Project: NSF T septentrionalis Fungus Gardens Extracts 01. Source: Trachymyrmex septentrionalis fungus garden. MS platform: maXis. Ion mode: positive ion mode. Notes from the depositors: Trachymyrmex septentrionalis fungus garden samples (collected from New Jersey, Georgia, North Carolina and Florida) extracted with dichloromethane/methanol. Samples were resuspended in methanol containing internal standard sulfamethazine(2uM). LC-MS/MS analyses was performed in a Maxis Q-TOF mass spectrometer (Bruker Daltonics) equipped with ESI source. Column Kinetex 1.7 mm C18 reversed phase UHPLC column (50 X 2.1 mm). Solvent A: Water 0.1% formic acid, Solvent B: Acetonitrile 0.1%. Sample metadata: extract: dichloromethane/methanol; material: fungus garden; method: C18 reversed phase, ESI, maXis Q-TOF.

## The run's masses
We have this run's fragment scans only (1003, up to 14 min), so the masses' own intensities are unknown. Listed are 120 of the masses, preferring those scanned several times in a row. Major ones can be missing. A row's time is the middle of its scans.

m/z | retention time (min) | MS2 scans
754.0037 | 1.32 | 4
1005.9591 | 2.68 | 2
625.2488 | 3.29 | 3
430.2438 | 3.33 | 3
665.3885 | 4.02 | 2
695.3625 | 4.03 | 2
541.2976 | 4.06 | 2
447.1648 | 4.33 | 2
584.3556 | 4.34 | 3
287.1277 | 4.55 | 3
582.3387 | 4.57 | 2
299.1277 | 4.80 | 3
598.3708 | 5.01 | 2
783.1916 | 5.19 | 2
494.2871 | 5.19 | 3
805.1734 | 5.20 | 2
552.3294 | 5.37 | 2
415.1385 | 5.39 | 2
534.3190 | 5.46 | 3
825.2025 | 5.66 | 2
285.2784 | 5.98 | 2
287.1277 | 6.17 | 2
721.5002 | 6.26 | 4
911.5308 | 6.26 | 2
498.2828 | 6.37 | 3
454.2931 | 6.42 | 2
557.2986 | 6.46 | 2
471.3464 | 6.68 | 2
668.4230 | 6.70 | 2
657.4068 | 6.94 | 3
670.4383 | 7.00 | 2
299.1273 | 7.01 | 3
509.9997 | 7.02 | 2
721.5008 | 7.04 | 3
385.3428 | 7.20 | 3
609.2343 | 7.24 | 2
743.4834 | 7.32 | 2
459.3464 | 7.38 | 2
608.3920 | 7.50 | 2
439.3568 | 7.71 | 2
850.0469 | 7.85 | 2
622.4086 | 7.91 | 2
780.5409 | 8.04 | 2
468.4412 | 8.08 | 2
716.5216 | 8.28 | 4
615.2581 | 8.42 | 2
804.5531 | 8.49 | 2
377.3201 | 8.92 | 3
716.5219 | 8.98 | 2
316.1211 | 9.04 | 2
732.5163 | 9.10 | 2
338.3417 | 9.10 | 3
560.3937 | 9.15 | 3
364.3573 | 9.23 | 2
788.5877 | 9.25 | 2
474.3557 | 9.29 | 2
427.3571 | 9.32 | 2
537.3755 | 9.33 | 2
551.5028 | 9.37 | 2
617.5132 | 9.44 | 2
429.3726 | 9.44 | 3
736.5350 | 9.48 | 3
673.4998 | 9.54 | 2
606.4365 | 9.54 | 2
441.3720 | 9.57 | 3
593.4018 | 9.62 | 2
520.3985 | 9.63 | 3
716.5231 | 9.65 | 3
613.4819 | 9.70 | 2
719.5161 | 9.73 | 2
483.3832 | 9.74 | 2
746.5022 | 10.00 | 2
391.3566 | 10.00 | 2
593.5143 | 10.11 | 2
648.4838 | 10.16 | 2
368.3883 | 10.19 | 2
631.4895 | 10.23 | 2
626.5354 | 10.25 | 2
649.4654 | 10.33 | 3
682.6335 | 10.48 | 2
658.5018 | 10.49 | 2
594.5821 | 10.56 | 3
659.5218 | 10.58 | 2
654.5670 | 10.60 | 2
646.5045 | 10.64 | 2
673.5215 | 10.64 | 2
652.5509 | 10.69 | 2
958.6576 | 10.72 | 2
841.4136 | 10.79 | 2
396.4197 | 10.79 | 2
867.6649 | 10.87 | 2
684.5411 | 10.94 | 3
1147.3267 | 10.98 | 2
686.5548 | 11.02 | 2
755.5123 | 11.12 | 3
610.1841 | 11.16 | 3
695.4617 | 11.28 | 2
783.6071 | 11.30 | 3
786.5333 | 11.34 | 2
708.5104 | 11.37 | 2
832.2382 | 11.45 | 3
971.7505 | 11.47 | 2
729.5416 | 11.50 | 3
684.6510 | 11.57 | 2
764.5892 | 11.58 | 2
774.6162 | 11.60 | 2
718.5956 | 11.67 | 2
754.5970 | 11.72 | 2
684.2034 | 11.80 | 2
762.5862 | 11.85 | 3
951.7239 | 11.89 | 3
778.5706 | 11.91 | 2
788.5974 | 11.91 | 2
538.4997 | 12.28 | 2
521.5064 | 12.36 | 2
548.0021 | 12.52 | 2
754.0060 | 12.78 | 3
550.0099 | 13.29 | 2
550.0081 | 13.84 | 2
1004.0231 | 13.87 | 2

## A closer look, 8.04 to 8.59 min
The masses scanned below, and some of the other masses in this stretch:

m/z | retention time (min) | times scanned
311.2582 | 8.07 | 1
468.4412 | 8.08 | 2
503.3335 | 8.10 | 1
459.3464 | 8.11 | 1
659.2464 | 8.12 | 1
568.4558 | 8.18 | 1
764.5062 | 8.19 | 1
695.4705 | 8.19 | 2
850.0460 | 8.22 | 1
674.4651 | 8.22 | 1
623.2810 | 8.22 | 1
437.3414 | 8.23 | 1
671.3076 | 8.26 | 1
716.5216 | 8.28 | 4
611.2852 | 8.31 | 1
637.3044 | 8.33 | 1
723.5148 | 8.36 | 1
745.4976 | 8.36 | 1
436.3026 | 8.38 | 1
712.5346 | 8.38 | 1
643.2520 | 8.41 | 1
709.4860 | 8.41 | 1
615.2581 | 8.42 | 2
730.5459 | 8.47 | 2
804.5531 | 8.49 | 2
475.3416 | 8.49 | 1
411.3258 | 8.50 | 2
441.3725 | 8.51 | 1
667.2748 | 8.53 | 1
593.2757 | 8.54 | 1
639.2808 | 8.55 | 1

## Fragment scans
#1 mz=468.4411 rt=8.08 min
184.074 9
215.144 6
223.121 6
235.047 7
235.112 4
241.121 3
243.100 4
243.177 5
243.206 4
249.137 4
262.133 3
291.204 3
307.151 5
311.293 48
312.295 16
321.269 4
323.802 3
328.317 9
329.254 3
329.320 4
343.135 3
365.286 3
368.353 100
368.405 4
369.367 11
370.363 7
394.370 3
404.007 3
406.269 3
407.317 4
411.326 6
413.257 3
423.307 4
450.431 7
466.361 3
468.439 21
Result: Composition C29H58NO3+; not identified further. Confidence 0.94.
Peak formulas, by exact mass:
  m/z 311.293 C20H39O2+
  m/z 368.353 C23H46NO2+
  m/z 450.431 C29H56NO2+ loss of H2O
  m/z 468.439 precursor

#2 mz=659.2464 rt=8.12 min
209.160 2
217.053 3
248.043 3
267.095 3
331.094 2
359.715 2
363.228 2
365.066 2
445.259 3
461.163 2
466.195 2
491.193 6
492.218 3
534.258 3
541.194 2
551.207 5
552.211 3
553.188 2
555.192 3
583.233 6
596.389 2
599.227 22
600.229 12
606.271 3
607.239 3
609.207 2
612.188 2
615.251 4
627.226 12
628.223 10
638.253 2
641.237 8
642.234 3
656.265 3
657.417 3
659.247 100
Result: Tentative composition C35H40NaO11+. A better scan would help confirm this.

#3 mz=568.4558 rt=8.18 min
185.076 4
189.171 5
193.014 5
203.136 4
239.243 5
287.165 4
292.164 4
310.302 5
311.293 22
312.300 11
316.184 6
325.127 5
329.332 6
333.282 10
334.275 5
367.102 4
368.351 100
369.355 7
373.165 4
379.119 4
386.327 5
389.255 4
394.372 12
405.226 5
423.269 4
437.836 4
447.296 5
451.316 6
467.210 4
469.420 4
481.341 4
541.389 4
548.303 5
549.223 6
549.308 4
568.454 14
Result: Tentative composition C33H62NO6+. Confidence 0.79.
Peak formulas, by exact mass:
  m/z 311.293 C20H39O2+
  m/z 334.275 C21H36NO2+
  m/z 368.351 C23H46NO2+
  m/z 386.327 C22H44NO4+
  m/z 568.454 precursor

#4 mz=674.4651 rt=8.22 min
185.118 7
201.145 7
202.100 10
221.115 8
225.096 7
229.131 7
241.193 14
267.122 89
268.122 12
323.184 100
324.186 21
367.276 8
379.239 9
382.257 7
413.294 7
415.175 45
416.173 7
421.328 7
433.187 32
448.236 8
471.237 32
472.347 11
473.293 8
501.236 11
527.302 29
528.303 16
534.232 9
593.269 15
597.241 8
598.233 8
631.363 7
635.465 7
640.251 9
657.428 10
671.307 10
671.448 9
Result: Tentatively CC(C)(C)c1cc(CCC(=O)OCC(CO)(CO)COC(=O)CCc2cc(C(C)(C)C)c(O)c(C(C)(C)C)c2)cc(C(C)(C)C)c1O (C39H60O8, [M+NH4]+). A better scan would help confirm this. Confidence 0.68.
Possible structures for C39H60O8 [M+NH4]+ (probability):
  CC(C)(C)c1cc(CCC(=O)OCC(CO)(CO)COC(=O)CCc2cc(C(C)(C)C)c(O)c(C(C)(C)C)c2)cc(C(C)(C)C)c1O 0.68
  other 0.32
Peak formulas, by exact mass:
  m/z 225.096 C8H17O7+
  m/z 267.122 C14H19O5+
  m/z 323.184 C18H27O5+
  m/z 382.257 C21H36NO5+
  m/z 433.187 C23H29O8+

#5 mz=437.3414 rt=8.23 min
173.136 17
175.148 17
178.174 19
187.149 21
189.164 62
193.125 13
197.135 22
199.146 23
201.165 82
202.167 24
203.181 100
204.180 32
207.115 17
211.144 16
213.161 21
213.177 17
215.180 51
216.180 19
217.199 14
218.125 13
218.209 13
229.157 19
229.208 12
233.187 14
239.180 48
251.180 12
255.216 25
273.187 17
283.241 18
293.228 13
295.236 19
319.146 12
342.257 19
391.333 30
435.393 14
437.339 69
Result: Tentative composition C30H45O2+.

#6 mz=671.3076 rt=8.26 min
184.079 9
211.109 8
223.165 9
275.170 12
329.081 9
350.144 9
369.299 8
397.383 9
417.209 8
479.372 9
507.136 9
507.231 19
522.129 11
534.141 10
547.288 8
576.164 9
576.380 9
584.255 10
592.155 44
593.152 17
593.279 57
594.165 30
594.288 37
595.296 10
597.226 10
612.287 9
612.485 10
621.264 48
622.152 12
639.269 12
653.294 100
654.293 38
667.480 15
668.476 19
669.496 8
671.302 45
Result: Composition C37H43N4O8+; not identified further.

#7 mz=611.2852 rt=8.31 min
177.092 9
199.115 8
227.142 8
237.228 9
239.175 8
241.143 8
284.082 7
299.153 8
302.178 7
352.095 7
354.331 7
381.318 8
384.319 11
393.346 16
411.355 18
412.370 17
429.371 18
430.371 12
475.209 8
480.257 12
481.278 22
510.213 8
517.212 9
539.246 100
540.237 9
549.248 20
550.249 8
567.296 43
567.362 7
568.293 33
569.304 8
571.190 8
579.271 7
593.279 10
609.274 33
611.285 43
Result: Tentative composition C35H39N4O6+. A better scan would help confirm this.

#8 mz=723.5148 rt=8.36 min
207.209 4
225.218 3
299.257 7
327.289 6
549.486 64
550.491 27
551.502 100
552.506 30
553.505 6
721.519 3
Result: Likely formula C38H75O10P ([M+H]+, ion C38H76O10P+). Confidence 0.97. Likely class: Glycerophospholipids.
Peak formulas, by exact mass:
  m/z 299.257 C18H35O3+
  m/z 327.289 C20H39O3+
  m/z 549.486 C35H65O4+
  m/z 551.502 C35H67O4+

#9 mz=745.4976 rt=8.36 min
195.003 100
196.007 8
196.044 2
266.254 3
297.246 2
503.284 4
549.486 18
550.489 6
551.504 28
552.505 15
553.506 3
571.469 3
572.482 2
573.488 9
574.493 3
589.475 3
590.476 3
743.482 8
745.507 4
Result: Likely formula C38H75O10P ([M+Na]+, ion C38H75NaO10P+). Confidence 0.87. Likely class: Glycerophospholipids.
Peak formulas, by exact mass:
  m/z 195.003 C3H9NaO6P+
  m/z 551.504 C35H67O4+
  m/z 573.488 C37H65O4+
  m/z 745.507 precursor

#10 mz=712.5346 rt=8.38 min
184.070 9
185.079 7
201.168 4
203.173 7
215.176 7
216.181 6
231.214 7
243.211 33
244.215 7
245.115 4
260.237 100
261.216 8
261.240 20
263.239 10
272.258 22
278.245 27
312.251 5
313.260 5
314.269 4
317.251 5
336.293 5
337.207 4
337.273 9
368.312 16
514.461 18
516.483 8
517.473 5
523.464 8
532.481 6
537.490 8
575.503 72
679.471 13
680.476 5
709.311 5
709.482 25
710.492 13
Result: A weak lead: HexCer 34:3;O3, C40H73NO9, [M+H]+. Confidence 0.89.
Peak formulas, by exact mass:
  m/z 243.211 C18H27+
  m/z 260.237 C18H30N+
  m/z 272.258 C16H34NO2+
  m/z 314.269 C18H36NO3+
  m/z 337.273 C21H37O3+
  m/z 514.461 C34H60NO2+
  m/z 575.503 C37H67O4+

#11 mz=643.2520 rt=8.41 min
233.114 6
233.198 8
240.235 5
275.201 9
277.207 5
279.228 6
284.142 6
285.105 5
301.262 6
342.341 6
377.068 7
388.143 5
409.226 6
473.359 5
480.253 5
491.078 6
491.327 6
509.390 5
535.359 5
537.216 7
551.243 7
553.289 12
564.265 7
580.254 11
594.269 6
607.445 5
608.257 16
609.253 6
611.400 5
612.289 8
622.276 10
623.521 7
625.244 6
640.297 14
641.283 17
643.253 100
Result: Tentative composition C36H36N4NaO6+. Another ion of the same compound would help confirm this.

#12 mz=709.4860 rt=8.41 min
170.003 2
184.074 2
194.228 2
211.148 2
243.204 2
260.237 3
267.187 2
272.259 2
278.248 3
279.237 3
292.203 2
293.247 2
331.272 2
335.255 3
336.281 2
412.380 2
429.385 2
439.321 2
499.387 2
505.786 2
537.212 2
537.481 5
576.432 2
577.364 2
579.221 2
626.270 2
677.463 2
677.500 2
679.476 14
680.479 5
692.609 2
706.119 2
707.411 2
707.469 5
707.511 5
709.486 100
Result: A weak lead: PS 30:0, C36H70NO10P, [M+H]+. What was isolated is the M+1 isotope of that ion. Confidence 0.50.

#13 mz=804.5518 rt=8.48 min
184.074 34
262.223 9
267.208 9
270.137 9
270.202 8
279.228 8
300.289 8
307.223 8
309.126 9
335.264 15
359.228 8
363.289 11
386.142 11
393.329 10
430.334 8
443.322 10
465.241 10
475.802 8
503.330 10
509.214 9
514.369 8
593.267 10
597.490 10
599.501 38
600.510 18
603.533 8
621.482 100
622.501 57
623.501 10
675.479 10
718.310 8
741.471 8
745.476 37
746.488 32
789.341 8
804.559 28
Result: Likely formula C46H78NO8P ([M+H]+, ion C46H79NO8P+). Confidence 0.77. Likely class: Glycerophospholipids.
Peak formulas, by exact mass:
  m/z 184.074 C5H15NO4P+
  m/z 267.208 C13H32O3P+
  m/z 300.289 C18H38NO2+
  m/z 363.289 C23H39O3+
  m/z 465.241 C25H38O6P+
  m/z 503.330 C30H48O4P+
  m/z 597.490 C39H65O4+
  m/z 599.501 C39H67O4+
  m/z 600.510 C35H71NO4P+
  m/z 603.533 C39H71O4+
  m/z 621.482 C34H70O7P+
  m/z 745.476 C43H70O8P+ loss of C3H9N
  m/z 746.488 C43H71O8P+•
  m/z 804.559 precursor

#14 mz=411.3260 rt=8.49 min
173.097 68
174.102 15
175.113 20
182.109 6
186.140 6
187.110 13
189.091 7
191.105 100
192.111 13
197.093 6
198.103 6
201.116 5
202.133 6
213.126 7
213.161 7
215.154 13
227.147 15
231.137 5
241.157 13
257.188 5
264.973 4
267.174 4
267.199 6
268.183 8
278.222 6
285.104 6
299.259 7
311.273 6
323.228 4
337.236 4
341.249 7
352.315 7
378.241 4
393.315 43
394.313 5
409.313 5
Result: Composition C28H43O2+; not identified further. A better scan would help confirm this.

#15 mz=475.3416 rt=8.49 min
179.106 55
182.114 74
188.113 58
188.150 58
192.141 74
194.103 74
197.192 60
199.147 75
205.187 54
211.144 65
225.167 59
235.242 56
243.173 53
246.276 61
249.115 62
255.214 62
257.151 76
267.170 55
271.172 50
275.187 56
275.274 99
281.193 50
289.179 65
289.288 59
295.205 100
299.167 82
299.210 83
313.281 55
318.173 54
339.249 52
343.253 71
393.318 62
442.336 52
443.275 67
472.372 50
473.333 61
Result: Tentative composition C29H47O5+. A better scan would help confirm this. Some main peaks are unassigned, so the spectrum may be mixed.

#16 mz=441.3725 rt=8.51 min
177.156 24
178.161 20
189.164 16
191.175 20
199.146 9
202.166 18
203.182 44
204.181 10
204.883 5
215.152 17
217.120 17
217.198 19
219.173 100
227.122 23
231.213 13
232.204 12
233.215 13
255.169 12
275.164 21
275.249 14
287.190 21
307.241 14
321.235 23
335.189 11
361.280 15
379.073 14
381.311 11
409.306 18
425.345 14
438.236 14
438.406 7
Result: Composition C30H49O2+; not identified further. Some main peaks are unassigned, so the spectrum may be mixed.

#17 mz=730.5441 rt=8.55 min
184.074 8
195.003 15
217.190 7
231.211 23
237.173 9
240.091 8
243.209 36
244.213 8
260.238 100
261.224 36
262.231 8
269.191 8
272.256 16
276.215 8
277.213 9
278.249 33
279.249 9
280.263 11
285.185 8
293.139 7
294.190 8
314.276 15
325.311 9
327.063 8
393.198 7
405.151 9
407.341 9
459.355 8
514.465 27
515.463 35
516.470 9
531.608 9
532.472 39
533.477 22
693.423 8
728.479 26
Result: Tentative composition C40H76NO10+. A better scan would help confirm this.

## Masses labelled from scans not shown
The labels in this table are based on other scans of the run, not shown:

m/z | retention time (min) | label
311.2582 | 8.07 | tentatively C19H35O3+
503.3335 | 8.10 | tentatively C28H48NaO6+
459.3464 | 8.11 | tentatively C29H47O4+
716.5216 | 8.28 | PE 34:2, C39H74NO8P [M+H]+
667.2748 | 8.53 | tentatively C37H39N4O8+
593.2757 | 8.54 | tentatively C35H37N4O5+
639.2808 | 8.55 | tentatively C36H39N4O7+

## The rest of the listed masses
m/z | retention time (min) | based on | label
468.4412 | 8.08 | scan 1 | C29H58NO3+
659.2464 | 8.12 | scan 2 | tentatively C35H40NaO11+
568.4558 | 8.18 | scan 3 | tentatively C33H62NO6+
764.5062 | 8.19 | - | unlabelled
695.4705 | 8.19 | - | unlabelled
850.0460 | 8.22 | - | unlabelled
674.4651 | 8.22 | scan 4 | tentatively CC(C)(C)c1cc(CCC(=O)OCC(CO)(CO)COC(=O)CCc2cc(C(C)(C)C)c(O)c(C(C)(C)C)c2)cc(C(C)(C)C)c1O, C39H60O8 [M+NH4]+, usually a lab contaminant
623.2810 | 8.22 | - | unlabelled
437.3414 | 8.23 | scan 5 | tentatively C30H45O2+
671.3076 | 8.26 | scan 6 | probably C37H43N4O8+
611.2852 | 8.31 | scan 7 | tentatively C35H39N4O6+
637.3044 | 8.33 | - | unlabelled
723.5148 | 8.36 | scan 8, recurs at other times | probably C38H75O10P [M+H]+ (perhaps background, or a peak's tail)
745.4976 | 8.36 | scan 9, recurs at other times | probably C38H75O10P [M+Na]+ (perhaps background, or a peak's tail)
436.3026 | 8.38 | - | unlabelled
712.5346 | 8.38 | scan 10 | tentatively HexCer 34:3;O3, C40H73NO9 [M+H]+
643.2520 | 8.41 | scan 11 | tentatively C36H36N4NaO6+
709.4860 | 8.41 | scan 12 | perhaps an isotope peak of C36H71NO10P+
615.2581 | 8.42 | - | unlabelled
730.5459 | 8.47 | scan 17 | tentatively C40H76NO10+
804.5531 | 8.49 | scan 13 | probably C46H78NO8P [M+H]+
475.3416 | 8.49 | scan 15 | tentatively C29H47O5+ (the spectrum may be mixed)
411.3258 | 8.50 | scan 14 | probably C28H43O2+
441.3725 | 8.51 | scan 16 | probably C30H49O2+ (the spectrum may be mixed)